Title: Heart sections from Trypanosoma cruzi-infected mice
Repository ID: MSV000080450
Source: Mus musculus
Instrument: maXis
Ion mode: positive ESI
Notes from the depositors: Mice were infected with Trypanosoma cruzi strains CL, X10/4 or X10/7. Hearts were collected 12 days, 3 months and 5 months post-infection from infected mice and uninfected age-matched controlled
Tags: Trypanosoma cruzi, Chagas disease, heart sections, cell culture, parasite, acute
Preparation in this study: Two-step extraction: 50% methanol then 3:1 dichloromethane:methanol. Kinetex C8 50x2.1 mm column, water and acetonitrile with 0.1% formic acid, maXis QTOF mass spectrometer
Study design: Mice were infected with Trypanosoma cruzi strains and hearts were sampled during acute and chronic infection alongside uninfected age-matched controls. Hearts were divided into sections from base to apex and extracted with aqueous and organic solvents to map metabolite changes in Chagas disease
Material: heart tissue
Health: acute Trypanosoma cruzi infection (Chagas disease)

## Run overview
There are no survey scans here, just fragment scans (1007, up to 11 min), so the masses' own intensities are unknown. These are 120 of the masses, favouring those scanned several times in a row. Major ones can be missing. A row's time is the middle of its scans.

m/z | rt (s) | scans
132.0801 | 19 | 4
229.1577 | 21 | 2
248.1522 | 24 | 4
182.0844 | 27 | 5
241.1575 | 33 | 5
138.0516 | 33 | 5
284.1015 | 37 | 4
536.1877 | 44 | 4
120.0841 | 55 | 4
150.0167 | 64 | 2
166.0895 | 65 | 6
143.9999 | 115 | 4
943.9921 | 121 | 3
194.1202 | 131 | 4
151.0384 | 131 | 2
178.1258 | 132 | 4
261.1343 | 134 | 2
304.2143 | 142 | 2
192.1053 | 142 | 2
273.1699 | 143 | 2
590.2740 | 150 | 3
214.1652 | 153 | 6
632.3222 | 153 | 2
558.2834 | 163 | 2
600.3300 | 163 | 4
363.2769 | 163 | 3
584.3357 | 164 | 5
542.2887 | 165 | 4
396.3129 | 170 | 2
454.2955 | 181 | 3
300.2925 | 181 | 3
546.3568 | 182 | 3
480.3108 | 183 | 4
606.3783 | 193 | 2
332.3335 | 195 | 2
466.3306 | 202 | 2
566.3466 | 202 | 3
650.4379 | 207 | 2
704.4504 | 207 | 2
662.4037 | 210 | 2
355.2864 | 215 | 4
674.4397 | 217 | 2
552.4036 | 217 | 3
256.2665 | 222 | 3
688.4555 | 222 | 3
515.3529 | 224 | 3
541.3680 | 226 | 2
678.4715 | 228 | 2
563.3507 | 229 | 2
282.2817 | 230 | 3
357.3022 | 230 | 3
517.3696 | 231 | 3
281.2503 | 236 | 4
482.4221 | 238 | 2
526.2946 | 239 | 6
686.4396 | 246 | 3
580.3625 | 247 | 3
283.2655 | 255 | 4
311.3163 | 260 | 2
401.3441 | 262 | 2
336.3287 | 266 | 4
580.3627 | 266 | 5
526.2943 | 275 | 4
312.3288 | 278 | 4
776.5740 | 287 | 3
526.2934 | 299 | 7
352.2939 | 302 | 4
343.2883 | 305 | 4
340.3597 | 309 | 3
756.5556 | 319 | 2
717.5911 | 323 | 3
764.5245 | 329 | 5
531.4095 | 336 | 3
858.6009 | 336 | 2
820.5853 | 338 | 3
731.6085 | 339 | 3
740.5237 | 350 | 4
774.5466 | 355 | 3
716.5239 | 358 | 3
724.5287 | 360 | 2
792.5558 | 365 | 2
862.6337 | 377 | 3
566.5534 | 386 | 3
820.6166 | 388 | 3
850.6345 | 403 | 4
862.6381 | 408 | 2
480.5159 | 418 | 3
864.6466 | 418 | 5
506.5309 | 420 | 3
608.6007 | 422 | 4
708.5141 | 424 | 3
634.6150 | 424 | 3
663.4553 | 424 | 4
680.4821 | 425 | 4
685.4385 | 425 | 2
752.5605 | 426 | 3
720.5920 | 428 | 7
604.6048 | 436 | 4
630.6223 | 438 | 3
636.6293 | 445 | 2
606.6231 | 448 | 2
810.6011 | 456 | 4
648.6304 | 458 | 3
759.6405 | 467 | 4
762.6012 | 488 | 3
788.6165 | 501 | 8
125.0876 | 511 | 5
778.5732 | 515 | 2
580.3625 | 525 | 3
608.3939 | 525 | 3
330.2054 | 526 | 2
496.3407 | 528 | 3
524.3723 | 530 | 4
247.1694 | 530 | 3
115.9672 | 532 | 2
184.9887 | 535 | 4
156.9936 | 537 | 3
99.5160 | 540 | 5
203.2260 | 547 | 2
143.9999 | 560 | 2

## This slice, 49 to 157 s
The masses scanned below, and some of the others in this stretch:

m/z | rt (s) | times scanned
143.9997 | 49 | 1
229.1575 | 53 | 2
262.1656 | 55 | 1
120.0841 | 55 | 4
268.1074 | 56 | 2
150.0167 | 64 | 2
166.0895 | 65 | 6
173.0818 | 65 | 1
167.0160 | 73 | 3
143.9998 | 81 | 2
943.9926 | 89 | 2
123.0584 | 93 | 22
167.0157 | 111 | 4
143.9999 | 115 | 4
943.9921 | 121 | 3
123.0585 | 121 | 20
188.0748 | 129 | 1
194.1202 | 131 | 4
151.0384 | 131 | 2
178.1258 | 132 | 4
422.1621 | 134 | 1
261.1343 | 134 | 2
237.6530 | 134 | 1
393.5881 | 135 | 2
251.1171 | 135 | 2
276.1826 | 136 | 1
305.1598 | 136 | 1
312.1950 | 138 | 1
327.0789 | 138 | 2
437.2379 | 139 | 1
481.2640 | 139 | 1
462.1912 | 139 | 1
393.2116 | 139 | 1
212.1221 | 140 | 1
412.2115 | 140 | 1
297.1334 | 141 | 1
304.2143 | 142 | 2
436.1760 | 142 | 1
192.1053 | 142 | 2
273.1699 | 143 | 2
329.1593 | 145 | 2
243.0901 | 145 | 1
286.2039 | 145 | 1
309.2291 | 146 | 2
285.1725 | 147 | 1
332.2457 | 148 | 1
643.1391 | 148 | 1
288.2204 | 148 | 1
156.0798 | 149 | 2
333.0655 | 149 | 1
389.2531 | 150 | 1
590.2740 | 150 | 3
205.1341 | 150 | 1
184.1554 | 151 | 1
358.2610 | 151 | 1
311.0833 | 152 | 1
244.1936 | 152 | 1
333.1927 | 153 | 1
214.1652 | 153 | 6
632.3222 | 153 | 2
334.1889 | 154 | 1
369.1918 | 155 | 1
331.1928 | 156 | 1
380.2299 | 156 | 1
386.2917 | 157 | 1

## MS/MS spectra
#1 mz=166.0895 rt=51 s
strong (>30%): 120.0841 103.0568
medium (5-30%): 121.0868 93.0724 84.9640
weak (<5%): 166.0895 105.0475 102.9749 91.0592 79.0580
Losses from the precursor: CH2O2 to 120.0841. Candidate ion formulas, none certain: C6H16NO2S+, score 0.59. Top candidate: [M+H]+ of C6H15NO2S. If C6H16NO2S+: assigned product ions: 120.0841 C5H14NS+, 103.0568 C5H11S+. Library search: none.

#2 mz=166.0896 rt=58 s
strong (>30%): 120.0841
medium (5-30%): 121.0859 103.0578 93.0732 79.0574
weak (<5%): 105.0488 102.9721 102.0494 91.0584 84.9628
Losses from the precursor: CH2O2 to 120.0841. Candidate ion formulas, none certain: C6H16NO2S+, score 0.48. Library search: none.

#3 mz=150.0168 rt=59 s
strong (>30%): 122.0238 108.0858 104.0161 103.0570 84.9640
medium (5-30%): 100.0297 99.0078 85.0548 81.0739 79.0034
Likely inorganic or metal-containing ion. A better scan would help confirm this. Confidence 0.76.

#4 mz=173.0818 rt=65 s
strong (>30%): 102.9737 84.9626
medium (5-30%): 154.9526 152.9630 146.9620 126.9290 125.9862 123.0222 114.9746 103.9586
Best ion formula, uncertain: C8H13O4+. A better scan would help confirm this. Some main peaks are unassigned, so the spectrum may be mixed.

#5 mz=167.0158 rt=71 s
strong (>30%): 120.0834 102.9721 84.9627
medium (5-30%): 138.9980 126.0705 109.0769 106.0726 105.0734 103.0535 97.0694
Likely inorganic or metal-containing ion. A better scan would help confirm this. Confidence 0.71.

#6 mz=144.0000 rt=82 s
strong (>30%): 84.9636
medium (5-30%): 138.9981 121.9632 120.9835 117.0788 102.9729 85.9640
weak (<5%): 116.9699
Likely inorganic or metal-containing ion. Confidence 0.80.

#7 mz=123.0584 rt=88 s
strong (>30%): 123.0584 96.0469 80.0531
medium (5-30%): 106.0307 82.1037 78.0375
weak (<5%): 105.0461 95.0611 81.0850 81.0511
Losses from the precursor: NH3 to 106.0307, HCN to 96.0469, HNCO to 80.0531, CH3NO to 78.0375. No formula scored well. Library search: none.

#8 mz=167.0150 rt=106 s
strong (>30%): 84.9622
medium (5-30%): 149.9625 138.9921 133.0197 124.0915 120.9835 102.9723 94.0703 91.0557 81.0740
Likely inorganic or metal-containing ion. Confidence 0.80.

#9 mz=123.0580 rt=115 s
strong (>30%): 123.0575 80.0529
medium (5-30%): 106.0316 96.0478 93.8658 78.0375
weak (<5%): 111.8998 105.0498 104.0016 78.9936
Losses from the precursor: HCN to 96.0478, HNCO to 80.0529, CH3NO to 78.0375. No formula scored well. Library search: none.

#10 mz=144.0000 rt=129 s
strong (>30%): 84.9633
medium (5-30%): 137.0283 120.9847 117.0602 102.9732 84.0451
Likely inorganic or metal-containing ion. Confidence 0.80.

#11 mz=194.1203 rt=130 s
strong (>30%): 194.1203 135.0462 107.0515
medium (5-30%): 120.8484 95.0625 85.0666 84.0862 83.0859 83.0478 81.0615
Composition C11H16NO2+; not identified further. A better scan would help confirm this. Some main peaks are unassigned, so the spectrum may be mixed.

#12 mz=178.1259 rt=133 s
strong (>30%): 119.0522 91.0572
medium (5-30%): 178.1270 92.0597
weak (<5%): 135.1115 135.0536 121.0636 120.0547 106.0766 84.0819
Losses from the precursor: C3H9N to 119.0522. Candidate ion formulas, none certain: C8H20NOS+, score 0.28. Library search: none.

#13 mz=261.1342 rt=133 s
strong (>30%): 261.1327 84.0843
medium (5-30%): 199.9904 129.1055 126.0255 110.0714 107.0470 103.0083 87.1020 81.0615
No formula scored well. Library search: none.

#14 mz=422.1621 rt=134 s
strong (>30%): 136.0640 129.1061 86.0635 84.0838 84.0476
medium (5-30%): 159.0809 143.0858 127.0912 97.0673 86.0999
Best ion formula, uncertain: C16H28N3O8S+. A better scan would help confirm this. Some main peaks are unassigned, so the spectrum may be mixed.

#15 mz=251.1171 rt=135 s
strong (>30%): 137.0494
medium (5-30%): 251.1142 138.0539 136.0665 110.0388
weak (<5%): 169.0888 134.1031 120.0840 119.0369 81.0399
Best ion formula, uncertain: C11H15N4O3+. A better scan would help confirm this. Some main peaks are unassigned, so the spectrum may be mixed.

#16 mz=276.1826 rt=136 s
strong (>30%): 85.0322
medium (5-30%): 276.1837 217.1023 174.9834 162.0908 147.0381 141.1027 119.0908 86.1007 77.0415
Composition C13H26NO5+; not identified further. A better scan would help confirm this. Some main peaks are unassigned, so the spectrum may be mixed.

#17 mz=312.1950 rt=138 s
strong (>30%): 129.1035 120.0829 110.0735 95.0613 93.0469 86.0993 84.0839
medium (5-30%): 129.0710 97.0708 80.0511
Low-mass fragments fit 95.0613 C5H7N2+, 80.0511 C5H6N+. No formula scored well. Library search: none.

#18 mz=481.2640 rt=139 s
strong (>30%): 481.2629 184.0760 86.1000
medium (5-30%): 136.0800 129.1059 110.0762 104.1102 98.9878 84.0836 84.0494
Best ion formula, uncertain: C21H42N2O8P+. This ion alone may not settle the call.

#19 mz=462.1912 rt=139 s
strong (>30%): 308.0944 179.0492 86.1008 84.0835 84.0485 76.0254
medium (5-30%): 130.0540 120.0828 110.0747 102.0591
Best ion formula, uncertain: C19H32N3O8S+. Confidence 0.75. Class: Carboxylic acids and derivatives. A better scan would help confirm this.
Peak formulas, by exact mass:
- 308.0944 C10H18N3O6S+ (C9H14O2 lost)

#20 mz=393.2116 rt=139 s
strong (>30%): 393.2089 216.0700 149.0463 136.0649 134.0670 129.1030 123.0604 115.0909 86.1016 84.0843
No formula scored well. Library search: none.

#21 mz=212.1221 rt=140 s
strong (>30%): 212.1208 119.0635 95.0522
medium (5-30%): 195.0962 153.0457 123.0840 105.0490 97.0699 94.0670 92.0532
Best ion formula, uncertain: C10H18N3S+. Confidence 0.84.
Peak formulas, by exact mass:
- 92.0532 C3H10NS+ (C7H8N2 lost)
- 94.0670 C6H8N+ (C4H10N2S lost)
- 105.0490 C3H9N2S+ (C7H9N lost)
- 119.0635 C4H11N2S+ (C6H7N lost)
- 195.0962 C10H15N2S+ (NH3 lost)
- 212.1208 C10H18N3S+ precursor
Chance of each structure for C10H17N3S [M+H]+:
- Pramipexole, CCCNC1CCc2nc(N)sc2C1: 26%
- CS(C)(C)N=C(N)Nc1ccccc1: 6%
- something else: 68%

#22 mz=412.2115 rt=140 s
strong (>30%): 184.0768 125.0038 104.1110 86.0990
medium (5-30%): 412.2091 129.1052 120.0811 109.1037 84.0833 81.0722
Best ion formula, uncertain: C17H35NO8P+. A better scan would help confirm this.

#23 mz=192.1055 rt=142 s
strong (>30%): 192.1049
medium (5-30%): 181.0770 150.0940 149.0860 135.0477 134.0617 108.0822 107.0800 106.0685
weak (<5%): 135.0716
Losses from the precursor: C2H2O to 150.0940. Candidate ion formulas, none certain: C8H18NO2S+, score 0.85. Top candidate: [M+H]+ of C8H17NO2S. If C8H18NO2S+: peaks explained: 150.0940 C6H16NOS+, 135.0477 C5H11O2S+, 134.0617 C5H12NOS+, 108.0822 C7H10N+, 106.0685 C4H12NS+. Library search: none.

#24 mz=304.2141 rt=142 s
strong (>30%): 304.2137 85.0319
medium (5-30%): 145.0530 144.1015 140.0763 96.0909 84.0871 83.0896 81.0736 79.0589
Best ion formula, uncertain: C15H30NO5+. A better scan would help confirm this. Some main peaks are unassigned, so the spectrum may be mixed.

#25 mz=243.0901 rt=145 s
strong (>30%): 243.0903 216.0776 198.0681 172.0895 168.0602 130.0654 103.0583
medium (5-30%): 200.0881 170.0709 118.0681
Likely lumichrome, Cc1cc2nc3[nH]c(=O)[nH]c(=O)c3nc2cc1C (C12H10N4O2, [M+H]+). Confidence 0.83. Class: Pteridines and derivatives.
Peak formulas, by exact mass:
- 130.0654 C9H8N+ (C3H3N3O2 lost)
- 170.0709 C10H8N3+ (C2H3NO2 lost)
- 198.0681 C11H8N3O+ (CH3NO lost)
- 216.0776 C11H10N3O2+ (HCN lost)
- 243.0903 C12H11N4O2+ precursor
Chance of each structure for C12H10N4O2 [M+H]+:
- lumichrome, Cc1cc2nc3[nH]c(=O)[nH]c(=O)c3nc2cc1C: 83%
- something else: 17%

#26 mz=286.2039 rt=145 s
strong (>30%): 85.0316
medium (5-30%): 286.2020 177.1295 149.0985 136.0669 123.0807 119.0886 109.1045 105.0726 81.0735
Composition C15H28NO4+; not identified further. A better scan would help confirm this. Some main peaks are unassigned, so the spectrum may be mixed.

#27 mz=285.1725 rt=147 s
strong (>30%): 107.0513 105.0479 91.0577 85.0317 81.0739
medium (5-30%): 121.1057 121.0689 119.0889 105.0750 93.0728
Best ion formula, uncertain: C15H25O5+. A better scan would help confirm this. Some main peaks are unassigned, so the spectrum may be mixed.

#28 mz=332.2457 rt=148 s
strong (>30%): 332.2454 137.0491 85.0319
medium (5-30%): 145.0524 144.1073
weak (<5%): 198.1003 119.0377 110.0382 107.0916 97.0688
Composition C17H34NO5+; not identified further. A better scan would help confirm this. Some main peaks are unassigned, so the spectrum may be mixed.

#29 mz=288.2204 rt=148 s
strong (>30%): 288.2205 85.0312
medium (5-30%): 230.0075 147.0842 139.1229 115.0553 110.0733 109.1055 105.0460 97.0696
Best ion formula, uncertain: C15H30NO4+. A better scan would help confirm this. Some main peaks are unassigned, so the spectrum may be mixed.

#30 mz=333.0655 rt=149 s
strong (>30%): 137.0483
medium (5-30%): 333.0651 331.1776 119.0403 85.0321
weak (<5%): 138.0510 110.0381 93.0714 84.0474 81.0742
Tentatively Sulfadimethoxine, COc1cc(NS(=O)(=O)c2ccc(N)cc2)nc(OC)n1 (C12H14N4O4S, [M+Na]+). Confidence 0.65. Class: Benzene and substituted derivatives. This ion alone may not settle the call.

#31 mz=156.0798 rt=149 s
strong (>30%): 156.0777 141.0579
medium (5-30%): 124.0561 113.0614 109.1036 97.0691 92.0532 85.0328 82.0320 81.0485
Losses from the precursor: C2H5NO2 to 81.0485. Low-mass fragments fit 113.0614 C6H9O2+. No formula scored well. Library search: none.

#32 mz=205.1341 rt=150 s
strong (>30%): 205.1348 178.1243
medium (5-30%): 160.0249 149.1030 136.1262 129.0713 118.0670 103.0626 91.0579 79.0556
Likely formula C12H16N2O ([M+H]+, ion C12H17N2O+). Confidence 0.87.
Peak formulas, by exact mass:
- 79.0556 C6H7+ (C6H10N2O lost)
- 118.0670 C8H8N+ (C4H9NO lost)
- 129.0713 C10H9+ (C2H8N2O lost)
- 178.1243 C11H16NO+ (HCN lost)
- 205.1348 C12H17N2O+ precursor

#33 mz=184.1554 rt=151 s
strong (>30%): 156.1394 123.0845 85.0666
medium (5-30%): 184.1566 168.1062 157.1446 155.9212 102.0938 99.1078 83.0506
No formula scored well. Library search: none.

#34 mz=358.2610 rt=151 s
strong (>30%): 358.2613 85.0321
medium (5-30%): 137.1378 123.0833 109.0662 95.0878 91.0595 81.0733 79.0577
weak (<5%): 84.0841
Best ion formula, uncertain: C19H36NO5+. A better scan would help confirm this. Some main peaks are unassigned, so the spectrum may be mixed.

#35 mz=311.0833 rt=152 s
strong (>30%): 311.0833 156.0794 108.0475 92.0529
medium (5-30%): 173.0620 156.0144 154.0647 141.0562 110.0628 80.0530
Elutes with scan 30, and together they fit one molecule, C12H14N4O4S, as [M+Na]+ there and [M+H]+ here. [M+H]+, C12H14N4O4S, COc1cc(NS(=O)(=O)c2ccc(N)cc2)nc(OC)n1, Sulfadimethoxine [level 2]. Class: Benzenoids > Benzene and substituted derivatives.
Peak formulas, by exact mass:
- 92.0529 C3H10NS+
- 108.0475 C3H10NOS+
- 141.0562 C7H9O3+ (C5H6N4OS lost)
- 156.0794 C11H10N+ (CH5N3O4S lost)
- 311.0833 C12H15N4O4S+ precursor

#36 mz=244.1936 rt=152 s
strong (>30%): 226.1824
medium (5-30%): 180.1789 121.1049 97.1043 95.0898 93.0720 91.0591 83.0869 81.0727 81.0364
Best ion formula, uncertain: C13H26NO3+. Some main peaks are unassigned, so the spectrum may be mixed.

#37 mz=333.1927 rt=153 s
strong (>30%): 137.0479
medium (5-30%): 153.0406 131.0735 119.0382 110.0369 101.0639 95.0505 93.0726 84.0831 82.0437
Candidate ion formulas, none certain: C17H25N4O3+, score 0.13. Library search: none.

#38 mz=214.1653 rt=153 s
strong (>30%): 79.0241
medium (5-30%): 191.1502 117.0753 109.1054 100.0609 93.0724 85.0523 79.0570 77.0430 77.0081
No formula scored well. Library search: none.

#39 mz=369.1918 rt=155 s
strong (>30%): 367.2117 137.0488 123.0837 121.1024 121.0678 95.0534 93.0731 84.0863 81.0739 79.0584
Best ion formula, uncertain: C19H29O7+. A better scan would help confirm this. Some main peaks are unassigned, so the spectrum may be mixed.

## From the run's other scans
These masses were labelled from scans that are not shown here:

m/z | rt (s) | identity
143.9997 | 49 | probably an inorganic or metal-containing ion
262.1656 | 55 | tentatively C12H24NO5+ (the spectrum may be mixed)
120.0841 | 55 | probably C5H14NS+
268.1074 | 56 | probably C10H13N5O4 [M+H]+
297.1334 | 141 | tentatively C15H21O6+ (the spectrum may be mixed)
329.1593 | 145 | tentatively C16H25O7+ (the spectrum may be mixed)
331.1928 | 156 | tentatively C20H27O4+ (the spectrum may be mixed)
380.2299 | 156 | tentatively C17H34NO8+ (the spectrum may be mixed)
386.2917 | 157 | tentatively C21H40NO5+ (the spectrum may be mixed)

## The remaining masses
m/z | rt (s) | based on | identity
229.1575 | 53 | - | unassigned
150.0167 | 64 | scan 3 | probably an inorganic or metal-containing ion
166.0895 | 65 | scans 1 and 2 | unassigned
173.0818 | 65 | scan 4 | tentatively C8H13O4+ (the spectrum may be mixed)
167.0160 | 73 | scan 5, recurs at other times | probably an inorganic or metal-containing ion (perhaps background, or a peak's tail)
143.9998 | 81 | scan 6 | probably an inorganic or metal-containing ion
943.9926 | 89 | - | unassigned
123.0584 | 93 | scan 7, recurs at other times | unassigned (perhaps background, or a peak's tail)
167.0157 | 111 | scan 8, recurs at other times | probably an inorganic or metal-containing ion (perhaps background, or a peak's tail)
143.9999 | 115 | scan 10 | probably an inorganic or metal-containing ion
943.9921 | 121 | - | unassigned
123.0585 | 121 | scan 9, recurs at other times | unassigned (perhaps background, or a peak's tail)
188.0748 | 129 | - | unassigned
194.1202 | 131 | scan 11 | probably C11H16NO2+ (the spectrum may be mixed)
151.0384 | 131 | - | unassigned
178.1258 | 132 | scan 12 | unassigned
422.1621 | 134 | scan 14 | tentatively C16H28N3O8S+ (the spectrum may be mixed)
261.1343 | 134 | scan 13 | unassigned
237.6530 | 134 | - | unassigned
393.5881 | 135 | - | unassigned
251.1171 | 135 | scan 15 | tentatively C11H15N4O3+ (the spectrum may be mixed)
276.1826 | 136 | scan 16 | probably C13H26NO5+ (the spectrum may be mixed)
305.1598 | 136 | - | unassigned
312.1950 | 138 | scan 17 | unassigned
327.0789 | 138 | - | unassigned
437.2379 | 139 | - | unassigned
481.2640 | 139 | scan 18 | tentatively C21H42N2O8P+
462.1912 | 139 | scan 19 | tentatively C19H32N3O8S+
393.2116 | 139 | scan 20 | unassigned
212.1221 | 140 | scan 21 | tentatively C10H18N3S+
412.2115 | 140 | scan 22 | tentatively C17H35NO8P+
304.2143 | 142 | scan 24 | tentatively C15H30NO5+ (the spectrum may be mixed)
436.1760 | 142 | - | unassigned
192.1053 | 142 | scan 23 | unassigned
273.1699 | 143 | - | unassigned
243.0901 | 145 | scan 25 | likely lumichrome, C12H10N4O2 [M+H]+
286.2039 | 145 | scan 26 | probably C15H28NO4+ (the spectrum may be mixed)
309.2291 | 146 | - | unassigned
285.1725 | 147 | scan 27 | tentatively C15H25O5+ (the spectrum may be mixed)
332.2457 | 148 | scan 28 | probably C17H34NO5+ (the spectrum may be mixed)
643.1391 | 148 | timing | probably [2M+Na]+ of the molecule that gives 311.0833 (putatively Sulfadimethoxine), often an added standard
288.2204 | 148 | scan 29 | tentatively C15H30NO4+ (the spectrum may be mixed)
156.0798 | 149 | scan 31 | unassigned
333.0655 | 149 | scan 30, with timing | probably [M+Na]+ of the molecule that gives 311.0833 (putatively Sulfadimethoxine), often an added standard
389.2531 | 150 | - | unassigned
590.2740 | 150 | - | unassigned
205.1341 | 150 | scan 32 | probably C12H16N2O [M+H]+
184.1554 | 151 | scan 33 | unassigned
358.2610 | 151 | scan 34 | tentatively C19H36NO5+ (the spectrum may be mixed)
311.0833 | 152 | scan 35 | putatively Sulfadimethoxine, C12H14N4O4S [M+H]+, often an added standard
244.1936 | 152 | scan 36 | tentatively C13H26NO3+ (the spectrum may be mixed)
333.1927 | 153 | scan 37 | unassigned
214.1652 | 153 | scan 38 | unassigned
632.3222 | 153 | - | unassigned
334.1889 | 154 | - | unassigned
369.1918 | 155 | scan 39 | tentatively C19H29O7+ (the spectrum may be mixed)

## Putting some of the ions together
- At 152 s, 3 masses probably come from one molecule, putatively Sulfadimethoxine (C12H14N4O4S), often an added standard: 311.0833 [M+H]+, 333.0655 [M+Na]+ and 643.1391 [2M+Na]+.